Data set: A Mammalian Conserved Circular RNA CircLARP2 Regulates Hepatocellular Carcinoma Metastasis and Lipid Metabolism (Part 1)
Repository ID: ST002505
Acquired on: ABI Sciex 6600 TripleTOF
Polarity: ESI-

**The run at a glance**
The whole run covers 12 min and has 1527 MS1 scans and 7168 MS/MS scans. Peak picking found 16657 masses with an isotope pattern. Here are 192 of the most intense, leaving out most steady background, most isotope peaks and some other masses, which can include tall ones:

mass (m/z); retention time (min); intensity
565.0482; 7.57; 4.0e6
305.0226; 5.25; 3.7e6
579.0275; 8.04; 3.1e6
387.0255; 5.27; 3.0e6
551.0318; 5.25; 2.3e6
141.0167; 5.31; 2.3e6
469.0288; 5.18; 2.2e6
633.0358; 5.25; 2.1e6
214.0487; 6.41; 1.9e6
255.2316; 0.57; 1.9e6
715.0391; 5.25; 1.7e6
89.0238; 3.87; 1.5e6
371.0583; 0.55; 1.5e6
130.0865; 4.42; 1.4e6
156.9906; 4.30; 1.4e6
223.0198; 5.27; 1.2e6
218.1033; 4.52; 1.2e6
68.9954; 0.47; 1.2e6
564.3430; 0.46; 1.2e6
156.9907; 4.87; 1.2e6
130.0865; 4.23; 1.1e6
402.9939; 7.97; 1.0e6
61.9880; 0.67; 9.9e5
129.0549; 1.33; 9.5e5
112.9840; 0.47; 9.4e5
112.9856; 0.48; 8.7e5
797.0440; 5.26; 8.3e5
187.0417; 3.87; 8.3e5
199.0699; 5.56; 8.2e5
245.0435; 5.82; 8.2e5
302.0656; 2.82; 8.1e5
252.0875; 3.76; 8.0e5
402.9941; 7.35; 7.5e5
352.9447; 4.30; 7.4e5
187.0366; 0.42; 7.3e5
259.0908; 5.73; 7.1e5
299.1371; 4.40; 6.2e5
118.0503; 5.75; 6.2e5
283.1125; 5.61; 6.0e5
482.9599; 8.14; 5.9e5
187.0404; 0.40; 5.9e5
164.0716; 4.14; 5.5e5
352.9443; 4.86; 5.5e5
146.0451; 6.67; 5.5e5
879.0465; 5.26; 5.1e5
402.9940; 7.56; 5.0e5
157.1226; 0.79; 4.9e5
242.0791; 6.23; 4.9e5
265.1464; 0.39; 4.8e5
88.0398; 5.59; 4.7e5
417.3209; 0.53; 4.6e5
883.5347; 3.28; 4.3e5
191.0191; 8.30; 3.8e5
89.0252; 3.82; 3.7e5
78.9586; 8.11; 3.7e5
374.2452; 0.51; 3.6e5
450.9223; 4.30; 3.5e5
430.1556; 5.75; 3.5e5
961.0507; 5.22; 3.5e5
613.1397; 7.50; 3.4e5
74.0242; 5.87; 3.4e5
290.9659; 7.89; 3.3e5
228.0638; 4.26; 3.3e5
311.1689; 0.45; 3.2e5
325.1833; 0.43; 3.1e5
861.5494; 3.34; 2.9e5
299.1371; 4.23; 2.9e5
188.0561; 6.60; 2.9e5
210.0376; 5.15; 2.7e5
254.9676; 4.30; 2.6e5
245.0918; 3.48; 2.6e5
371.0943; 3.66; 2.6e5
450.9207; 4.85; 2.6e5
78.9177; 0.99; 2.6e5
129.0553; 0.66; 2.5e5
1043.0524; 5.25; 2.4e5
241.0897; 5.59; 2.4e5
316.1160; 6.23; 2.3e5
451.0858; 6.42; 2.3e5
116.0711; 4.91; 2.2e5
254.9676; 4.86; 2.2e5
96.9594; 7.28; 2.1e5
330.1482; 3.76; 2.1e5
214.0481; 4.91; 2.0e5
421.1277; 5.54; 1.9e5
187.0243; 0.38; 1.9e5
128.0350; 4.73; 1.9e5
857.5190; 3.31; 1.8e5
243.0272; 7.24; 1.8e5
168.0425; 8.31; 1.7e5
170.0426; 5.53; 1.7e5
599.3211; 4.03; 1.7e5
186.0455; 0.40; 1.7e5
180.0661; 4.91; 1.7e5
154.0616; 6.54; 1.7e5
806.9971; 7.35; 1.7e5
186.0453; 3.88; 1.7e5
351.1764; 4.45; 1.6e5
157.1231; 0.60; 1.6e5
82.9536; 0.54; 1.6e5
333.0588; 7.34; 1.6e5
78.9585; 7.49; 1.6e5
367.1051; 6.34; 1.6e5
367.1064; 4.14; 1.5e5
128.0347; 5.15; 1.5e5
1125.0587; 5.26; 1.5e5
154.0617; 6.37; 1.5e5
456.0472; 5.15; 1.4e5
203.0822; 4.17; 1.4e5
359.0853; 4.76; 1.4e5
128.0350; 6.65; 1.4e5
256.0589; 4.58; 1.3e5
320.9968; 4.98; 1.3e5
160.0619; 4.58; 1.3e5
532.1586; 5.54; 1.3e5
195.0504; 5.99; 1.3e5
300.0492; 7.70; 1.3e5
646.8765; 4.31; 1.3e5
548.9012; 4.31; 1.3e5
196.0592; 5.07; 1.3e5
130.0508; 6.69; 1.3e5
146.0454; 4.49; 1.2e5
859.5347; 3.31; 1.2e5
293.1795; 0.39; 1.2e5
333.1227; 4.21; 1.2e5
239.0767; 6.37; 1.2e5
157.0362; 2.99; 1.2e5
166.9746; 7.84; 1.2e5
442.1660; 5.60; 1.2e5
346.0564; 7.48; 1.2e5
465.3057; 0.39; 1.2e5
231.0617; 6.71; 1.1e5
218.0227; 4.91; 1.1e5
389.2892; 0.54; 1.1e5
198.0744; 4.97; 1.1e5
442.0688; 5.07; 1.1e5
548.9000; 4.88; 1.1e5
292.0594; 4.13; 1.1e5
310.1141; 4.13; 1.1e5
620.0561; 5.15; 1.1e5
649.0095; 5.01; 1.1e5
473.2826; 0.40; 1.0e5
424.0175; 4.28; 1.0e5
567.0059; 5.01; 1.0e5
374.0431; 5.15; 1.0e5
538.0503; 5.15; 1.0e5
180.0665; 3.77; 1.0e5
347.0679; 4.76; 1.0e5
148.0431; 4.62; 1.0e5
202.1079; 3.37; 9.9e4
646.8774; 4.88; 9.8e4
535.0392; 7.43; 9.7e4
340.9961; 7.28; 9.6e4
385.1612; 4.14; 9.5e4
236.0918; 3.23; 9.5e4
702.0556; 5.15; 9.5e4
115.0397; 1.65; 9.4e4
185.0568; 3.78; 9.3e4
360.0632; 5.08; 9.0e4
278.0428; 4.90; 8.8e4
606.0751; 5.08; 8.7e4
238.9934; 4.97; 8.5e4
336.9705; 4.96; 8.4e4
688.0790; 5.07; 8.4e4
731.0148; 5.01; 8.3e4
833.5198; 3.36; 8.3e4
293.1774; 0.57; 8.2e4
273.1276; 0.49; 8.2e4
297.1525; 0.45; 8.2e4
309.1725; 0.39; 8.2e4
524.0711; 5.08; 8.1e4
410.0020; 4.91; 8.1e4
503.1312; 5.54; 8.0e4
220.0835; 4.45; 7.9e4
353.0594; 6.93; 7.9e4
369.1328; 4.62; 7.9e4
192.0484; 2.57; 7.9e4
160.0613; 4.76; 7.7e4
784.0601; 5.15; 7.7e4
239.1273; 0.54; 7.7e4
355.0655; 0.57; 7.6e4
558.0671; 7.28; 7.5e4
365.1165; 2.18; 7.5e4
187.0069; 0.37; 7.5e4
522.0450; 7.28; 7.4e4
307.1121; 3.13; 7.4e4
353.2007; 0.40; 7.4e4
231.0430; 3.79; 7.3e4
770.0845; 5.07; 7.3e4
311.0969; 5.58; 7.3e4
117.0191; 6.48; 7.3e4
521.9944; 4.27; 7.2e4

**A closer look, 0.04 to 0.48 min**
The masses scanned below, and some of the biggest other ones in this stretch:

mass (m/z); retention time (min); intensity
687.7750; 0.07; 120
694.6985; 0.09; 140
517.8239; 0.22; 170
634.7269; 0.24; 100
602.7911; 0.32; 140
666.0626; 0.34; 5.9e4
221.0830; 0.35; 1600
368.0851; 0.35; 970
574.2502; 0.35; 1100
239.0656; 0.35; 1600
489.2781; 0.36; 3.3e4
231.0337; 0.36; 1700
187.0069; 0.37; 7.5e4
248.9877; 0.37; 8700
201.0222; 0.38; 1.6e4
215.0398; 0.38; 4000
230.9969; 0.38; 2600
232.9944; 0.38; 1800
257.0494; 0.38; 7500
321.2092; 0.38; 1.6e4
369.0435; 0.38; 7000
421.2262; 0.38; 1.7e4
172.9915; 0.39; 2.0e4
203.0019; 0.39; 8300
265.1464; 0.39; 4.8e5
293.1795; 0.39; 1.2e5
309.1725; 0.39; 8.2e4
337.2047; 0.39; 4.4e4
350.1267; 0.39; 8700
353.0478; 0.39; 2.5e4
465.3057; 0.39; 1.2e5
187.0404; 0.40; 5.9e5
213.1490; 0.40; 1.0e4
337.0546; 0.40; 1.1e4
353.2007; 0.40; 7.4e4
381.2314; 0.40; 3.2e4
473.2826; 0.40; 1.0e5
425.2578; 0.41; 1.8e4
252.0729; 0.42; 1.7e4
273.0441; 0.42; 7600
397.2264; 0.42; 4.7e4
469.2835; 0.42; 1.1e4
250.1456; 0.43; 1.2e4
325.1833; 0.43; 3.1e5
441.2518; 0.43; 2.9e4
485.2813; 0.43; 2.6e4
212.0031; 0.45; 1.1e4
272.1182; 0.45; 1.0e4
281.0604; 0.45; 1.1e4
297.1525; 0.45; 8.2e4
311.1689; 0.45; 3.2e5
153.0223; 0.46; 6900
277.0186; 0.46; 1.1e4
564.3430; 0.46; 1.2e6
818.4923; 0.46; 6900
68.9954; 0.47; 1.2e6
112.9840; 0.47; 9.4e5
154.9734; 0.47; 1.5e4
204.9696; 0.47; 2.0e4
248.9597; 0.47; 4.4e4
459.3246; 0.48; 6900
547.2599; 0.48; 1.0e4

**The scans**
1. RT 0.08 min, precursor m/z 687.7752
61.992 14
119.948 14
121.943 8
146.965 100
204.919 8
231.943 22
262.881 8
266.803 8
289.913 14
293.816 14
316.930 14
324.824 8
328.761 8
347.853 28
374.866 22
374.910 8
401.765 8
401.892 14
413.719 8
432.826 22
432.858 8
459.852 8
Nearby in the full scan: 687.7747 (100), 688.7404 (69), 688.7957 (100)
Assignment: Reads as inorganic or metal-containing ion.

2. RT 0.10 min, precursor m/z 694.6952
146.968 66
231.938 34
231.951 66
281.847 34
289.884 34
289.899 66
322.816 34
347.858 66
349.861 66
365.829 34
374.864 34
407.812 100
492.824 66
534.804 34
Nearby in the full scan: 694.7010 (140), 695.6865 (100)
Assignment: Reads as inorganic or metal-containing ion.

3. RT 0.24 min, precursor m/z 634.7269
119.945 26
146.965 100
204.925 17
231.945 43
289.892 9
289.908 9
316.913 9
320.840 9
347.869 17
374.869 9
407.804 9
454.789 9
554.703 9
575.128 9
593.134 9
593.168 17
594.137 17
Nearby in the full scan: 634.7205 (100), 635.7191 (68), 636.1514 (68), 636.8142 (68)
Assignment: Reads as inorganic or metal-containing ion.

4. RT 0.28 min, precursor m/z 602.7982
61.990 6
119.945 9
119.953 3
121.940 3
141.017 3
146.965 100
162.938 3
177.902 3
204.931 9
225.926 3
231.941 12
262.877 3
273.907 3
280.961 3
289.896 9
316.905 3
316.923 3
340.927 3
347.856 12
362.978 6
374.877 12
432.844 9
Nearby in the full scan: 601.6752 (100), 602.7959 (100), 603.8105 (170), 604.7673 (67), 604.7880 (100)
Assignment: Reads as inorganic or metal-containing ion.

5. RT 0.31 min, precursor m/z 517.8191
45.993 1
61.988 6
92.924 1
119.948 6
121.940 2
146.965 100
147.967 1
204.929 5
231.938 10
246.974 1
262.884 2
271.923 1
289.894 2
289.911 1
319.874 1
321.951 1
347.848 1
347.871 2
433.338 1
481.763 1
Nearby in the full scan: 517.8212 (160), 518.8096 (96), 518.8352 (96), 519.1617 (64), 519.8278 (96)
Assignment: Reads as inorganic or metal-containing ion.

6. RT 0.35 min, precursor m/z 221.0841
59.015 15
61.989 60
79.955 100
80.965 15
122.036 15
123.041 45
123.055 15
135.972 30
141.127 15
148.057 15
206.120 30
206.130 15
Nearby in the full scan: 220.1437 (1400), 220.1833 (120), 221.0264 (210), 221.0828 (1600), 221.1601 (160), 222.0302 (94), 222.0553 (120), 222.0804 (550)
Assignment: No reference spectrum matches. No confident formula. Precursor loses SO3 to 141.127. Low-mass fragments fit 59.015 C2H3O2-.

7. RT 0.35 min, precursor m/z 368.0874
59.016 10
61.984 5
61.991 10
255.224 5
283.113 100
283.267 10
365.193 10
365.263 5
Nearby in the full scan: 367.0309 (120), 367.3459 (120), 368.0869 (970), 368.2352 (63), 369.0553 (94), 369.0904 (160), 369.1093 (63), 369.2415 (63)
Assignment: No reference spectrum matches. Candidate ion formulas, none certain: C21H19ClNOS-, score 0.28.

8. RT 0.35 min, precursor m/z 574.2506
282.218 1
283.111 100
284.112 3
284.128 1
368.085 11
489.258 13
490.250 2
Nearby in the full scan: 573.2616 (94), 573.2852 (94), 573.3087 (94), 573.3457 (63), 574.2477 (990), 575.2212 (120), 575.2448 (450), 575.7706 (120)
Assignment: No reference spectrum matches. Candidate ion formulas, none certain: C26H40NO13-, score 0.57. Top candidate: [M-H]- of C26H41NO13. Assuming C26H40NO13-: fragments: 368.085 C12H18NO12-, 283.111 C21H15O-.

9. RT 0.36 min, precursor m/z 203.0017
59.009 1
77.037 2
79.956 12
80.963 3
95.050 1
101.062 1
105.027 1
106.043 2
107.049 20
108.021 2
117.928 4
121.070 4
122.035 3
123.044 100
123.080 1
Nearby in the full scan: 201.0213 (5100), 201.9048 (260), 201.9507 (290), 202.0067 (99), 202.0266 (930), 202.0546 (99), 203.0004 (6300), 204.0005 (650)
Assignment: C7H7O5S-; most likely C7H8O5S as [M-H]-. No structure assigned. Class: Organic sulfuric acids and derivatives.
Annotated peaks: 123.044 = C7H7O2-; 107.049 = C7H7O-

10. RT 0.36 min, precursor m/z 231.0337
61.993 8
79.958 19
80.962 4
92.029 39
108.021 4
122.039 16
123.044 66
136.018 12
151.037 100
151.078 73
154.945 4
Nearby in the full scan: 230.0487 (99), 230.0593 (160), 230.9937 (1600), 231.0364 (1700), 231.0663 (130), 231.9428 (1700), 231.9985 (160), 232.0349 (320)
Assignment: C9H11O5S-; most likely C9H12O5S as [M-H]-. No structure assigned. Some main peaks are unassigned, so the spectrum may be mixed. The spectrum may be mixed.

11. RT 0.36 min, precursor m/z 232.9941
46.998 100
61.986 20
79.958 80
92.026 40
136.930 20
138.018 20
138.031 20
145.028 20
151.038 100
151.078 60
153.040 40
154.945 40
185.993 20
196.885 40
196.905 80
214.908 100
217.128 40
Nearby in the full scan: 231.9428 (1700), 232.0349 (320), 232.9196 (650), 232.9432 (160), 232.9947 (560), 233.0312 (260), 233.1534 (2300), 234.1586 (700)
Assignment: Tentative composition C8H7O6S-. What was isolated is the M+2 isotope of that ion. The spectrum may be mixed.

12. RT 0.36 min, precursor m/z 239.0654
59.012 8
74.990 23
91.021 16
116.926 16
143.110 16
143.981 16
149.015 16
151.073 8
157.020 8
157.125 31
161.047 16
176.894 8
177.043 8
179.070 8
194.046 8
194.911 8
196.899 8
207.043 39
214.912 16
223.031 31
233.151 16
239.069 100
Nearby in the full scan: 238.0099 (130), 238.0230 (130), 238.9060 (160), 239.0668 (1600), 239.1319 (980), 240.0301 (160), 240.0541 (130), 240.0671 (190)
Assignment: Composition C10H11N2O5-; not identified further. This scan alone may not settle the call.

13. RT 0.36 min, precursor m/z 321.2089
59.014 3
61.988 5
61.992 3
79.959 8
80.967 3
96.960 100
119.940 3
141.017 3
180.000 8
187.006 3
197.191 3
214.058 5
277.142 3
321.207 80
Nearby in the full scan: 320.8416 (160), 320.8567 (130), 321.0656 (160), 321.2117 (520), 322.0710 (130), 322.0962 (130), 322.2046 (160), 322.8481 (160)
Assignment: Composition C16H33O4S-; not identified further. Another ion of the same compound would help confirm this.
Annotated peaks: 321.207 = precursor; 96.960 = HO4S-

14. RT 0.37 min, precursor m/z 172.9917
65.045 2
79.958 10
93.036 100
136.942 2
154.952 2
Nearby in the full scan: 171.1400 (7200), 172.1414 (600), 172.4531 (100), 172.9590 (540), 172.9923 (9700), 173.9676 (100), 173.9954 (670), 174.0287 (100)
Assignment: Composition C6H5O4S-; not identified further. This scan alone may not settle the call.

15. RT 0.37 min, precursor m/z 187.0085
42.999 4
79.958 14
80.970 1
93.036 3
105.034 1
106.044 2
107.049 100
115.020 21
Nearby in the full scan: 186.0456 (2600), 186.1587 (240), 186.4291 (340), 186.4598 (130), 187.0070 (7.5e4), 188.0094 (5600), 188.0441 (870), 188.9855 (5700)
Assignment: [M-H]- of C7H8O4S, probably p-Cresol sulfate, Cc1ccc(OS(=O)(=O)O)cc1.
Structure candidates for C7H8O4S [M-H]-, most likely first: p-Cresol sulfate, Cc1ccc(OS(=O)(=O)O)cc1 0.72; o-cresol sulfate, Cc1ccccc1OS(=O)(=O)O 0.05; none of these 0.23
Annotated peaks: 107.049 = C7H7O-

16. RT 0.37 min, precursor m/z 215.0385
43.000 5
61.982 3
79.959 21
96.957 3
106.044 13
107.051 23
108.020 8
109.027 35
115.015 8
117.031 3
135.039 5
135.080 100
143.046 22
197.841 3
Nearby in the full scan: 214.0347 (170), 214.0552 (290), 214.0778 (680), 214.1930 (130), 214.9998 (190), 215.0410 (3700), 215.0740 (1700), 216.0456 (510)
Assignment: Tentative composition C9H11O4S-.
Structure candidates for C9H12O4S [M-H]-, most likely first: 4-isopropylphenyl sulfate, CC(C)c1ccc(OS(=O)(=O)O)cc1 0.11; none of these 0.89
Annotated peaks: 135.080 = C9H11O-; 107.051 = C7H7O-

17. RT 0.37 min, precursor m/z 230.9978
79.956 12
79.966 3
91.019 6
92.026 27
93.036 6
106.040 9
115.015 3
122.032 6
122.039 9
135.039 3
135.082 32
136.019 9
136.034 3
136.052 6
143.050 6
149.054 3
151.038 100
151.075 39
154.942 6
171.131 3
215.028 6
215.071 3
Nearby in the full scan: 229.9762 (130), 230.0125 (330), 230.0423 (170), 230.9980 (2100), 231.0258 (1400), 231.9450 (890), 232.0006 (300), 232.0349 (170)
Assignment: C8H7O6S-; most likely C8H8O6S as [M-H]-. No structure assigned.
Annotated peaks: 151.038 = C8H7O3-

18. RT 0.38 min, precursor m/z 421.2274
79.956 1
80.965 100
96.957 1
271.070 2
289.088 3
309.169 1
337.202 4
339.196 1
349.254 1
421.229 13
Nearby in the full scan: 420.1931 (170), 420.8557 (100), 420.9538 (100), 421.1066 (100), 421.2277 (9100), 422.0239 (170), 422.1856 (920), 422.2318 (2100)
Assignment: Tentatively Docusate, CCCCC(CC)COC(=O)CC(C(=O)OCC(CC)CCCC)S(=O)(=O)O (C20H38O7S, [M-H]-). Class: Fatty Acyls.
Structure candidates for C20H38O7S [M-H]-, most likely first: Docusate, CCCCC(CC)COC(=O)CC(C(=O)OCC(CC)CCCC)S(=O)(=O)O 0.52; CC(COC(=O)CC(C(=O)OCC(C)CC(C)(C)C)S(=O)(=O)O)CC(C)(C)C 0.09; 1,4-dioctoxy-1,4-dioxobutane-2-sulfonic acid, CCCCCCCCOC(=O)CC(C(=O)OCCCCCCCC)S(=O)(=O)O 0.08; 1,4-di(octan-4-yloxy)-1,4-dioxobutane-2-sulfonic acid, CCCCC(CCC)OC(=O)CC(C(=O)OC(CCC)CCCC)S(=O)(=O)O 0.05; 1,4-di(octan-2-yloxy)-1,4-dioxobutane-2-sulfonic acid, CCCCCCC(C)OC(=O)CC(C(=O)OC(C)CCCCCC)S(=O)(=O)O 0.04; none of these 0.22
Annotated peaks: 421.229 = precursor; 80.965 = HO3S-

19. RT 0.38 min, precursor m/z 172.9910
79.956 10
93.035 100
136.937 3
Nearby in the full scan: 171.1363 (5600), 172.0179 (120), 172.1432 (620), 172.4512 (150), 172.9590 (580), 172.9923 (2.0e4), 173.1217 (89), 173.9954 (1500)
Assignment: C6H5O4S-; most likely C6H6O4S as [M-H]-. No structure assigned.
Structure candidates for C6H6O4S [M-H]-, most likely first: Phenylsulfate, O=S(=O)(O)Oc1ccccc1 0.16; O-phenolsulfonic acid, O=S(=O)(O)c1ccccc1O 0.13; Phenolsulfonic acid, O=S(=O)(O)c1ccc(O)cc1 0.04; m-Phenolsulfonic acid, O=S(=O)(O)c1cccc(O)c1 0.04; none of these 0.63
Annotated peaks: 93.035 = C6H5O-

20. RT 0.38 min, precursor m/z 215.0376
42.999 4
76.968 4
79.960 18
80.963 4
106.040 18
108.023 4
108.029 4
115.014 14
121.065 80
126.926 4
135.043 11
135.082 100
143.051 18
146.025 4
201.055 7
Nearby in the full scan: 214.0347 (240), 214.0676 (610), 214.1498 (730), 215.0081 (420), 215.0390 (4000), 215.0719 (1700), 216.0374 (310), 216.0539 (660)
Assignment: Tentative composition C9H11O4S-. This scan alone may not settle the call.
Annotated peaks: 135.082 = C9H11O-; 121.065 = C8H9O-

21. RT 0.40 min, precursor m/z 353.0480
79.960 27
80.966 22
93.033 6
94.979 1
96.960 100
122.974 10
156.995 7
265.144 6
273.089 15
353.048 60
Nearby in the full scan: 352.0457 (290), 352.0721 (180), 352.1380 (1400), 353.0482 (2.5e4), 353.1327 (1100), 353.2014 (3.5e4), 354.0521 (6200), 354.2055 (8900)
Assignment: Reads as inorganic or metal-containing ion. The spectrum may be mixed.

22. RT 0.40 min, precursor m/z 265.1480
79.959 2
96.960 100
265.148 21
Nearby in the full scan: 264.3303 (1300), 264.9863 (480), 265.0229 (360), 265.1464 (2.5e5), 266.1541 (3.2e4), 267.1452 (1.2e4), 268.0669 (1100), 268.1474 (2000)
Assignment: [M-H]- of C12H26O4S: Dodecyl sulfate, CCCCCCCCCCCCOS(=O)(=O)O, or an isomer much like it.
Annotated peaks: 265.148 = precursor; 96.960 = HO4S-

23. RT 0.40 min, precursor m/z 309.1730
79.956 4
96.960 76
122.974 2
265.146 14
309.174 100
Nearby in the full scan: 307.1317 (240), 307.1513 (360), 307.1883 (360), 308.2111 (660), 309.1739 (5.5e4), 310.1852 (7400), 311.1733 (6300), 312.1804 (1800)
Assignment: [M-H]- of C14H30O5S; probably C12-ae1s (tentative), CCCCCCCCCCCCOCCOS(=O)(=O)O or a near isomer. Class: Organic sulfuric acids and derivatives.
Annotated peaks: 309.174 = precursor; 265.146 = C12H25O4S-; 96.960 = HO4S-

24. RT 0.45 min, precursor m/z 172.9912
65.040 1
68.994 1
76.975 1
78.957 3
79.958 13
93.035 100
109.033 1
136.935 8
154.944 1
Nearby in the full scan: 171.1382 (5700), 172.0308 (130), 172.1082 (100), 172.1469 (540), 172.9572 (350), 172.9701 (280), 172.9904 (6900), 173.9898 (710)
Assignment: C6H6O4S, seen as [M-H]-; assigned to Phenylsulfate, O=S(=O)(O)Oc1ccccc1. Class: Organic sulfuric acids and derivatives.
Structure candidates for C6H6O4S [M-H]-, most likely first: Phenylsulfate, O=S(=O)(O)Oc1ccccc1 0.93; none of these 0.07
Annotated peaks: 93.035 = C6H5O-

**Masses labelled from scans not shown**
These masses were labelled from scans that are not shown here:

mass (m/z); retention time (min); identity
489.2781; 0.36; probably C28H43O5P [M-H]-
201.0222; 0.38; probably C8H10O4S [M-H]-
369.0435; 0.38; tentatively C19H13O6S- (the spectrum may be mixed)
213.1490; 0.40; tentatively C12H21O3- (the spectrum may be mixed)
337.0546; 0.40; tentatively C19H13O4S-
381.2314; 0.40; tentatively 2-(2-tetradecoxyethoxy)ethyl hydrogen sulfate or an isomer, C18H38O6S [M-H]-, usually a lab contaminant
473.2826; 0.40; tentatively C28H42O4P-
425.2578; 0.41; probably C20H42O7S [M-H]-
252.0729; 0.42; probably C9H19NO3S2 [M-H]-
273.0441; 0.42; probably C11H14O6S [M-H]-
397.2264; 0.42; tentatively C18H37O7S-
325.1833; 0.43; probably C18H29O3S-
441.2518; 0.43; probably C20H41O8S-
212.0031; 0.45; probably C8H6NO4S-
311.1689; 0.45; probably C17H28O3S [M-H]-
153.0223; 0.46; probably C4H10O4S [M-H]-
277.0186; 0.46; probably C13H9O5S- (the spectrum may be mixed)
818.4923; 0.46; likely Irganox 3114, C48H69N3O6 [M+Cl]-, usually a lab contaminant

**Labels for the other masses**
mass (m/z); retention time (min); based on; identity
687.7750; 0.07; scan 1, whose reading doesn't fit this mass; not assigned
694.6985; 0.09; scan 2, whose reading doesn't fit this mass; not assigned
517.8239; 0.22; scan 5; probably an inorganic or metal-containing ion
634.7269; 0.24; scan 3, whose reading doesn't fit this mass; not assigned
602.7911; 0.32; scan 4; probably an inorganic or metal-containing ion
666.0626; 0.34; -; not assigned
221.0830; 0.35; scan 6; not assigned
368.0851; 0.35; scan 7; not assigned
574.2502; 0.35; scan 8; not assigned
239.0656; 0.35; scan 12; probably C10H11N2O5-
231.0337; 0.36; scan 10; probably C9H12O5S [M-H]- (the spectrum may be mixed)
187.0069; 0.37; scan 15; likely p-Cresol sulfate, C7H8O4S [M-H]-
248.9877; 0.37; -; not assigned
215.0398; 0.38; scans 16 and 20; tentatively C9H11O4S-
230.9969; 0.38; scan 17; probably C8H8O6S [M-H]-
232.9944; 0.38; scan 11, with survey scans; probably an isotope peak of 230.9969
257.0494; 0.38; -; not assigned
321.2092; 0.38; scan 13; probably C16H33O4S-
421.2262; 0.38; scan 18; tentatively Docusate, C20H38O7S [M-H]-, usually a lab contaminant
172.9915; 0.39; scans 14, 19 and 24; Phenylsulfate, C6H6O4S [M-H]-
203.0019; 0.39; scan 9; probably C7H8O5S [M-H]-
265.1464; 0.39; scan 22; Dodecyl sulfate or an isomer, C12H26O4S [M-H]-, usually a lab contaminant
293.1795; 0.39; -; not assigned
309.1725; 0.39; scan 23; likely C12-ae1s (tentative) or an isomer, C14H30O5S [M-H]-, usually a lab contaminant
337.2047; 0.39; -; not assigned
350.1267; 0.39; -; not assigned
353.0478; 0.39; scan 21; probably an inorganic or metal-containing ion
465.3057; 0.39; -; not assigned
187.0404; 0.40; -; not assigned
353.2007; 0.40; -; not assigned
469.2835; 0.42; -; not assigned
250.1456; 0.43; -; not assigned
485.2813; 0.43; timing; probably [M+CH3COO]- of the molecule that gives 425.2578 (C20H42O7S)
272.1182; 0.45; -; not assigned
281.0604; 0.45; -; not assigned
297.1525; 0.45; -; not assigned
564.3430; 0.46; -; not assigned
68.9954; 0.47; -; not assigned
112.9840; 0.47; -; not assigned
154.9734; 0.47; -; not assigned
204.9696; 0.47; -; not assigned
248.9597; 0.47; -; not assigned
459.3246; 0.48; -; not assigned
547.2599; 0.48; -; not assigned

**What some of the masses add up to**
- At 0.41 min, 2 masses probably come from one molecule, C20H42O7S: 425.2578 [M-H]- and 485.2813 [M+CH3COO]-.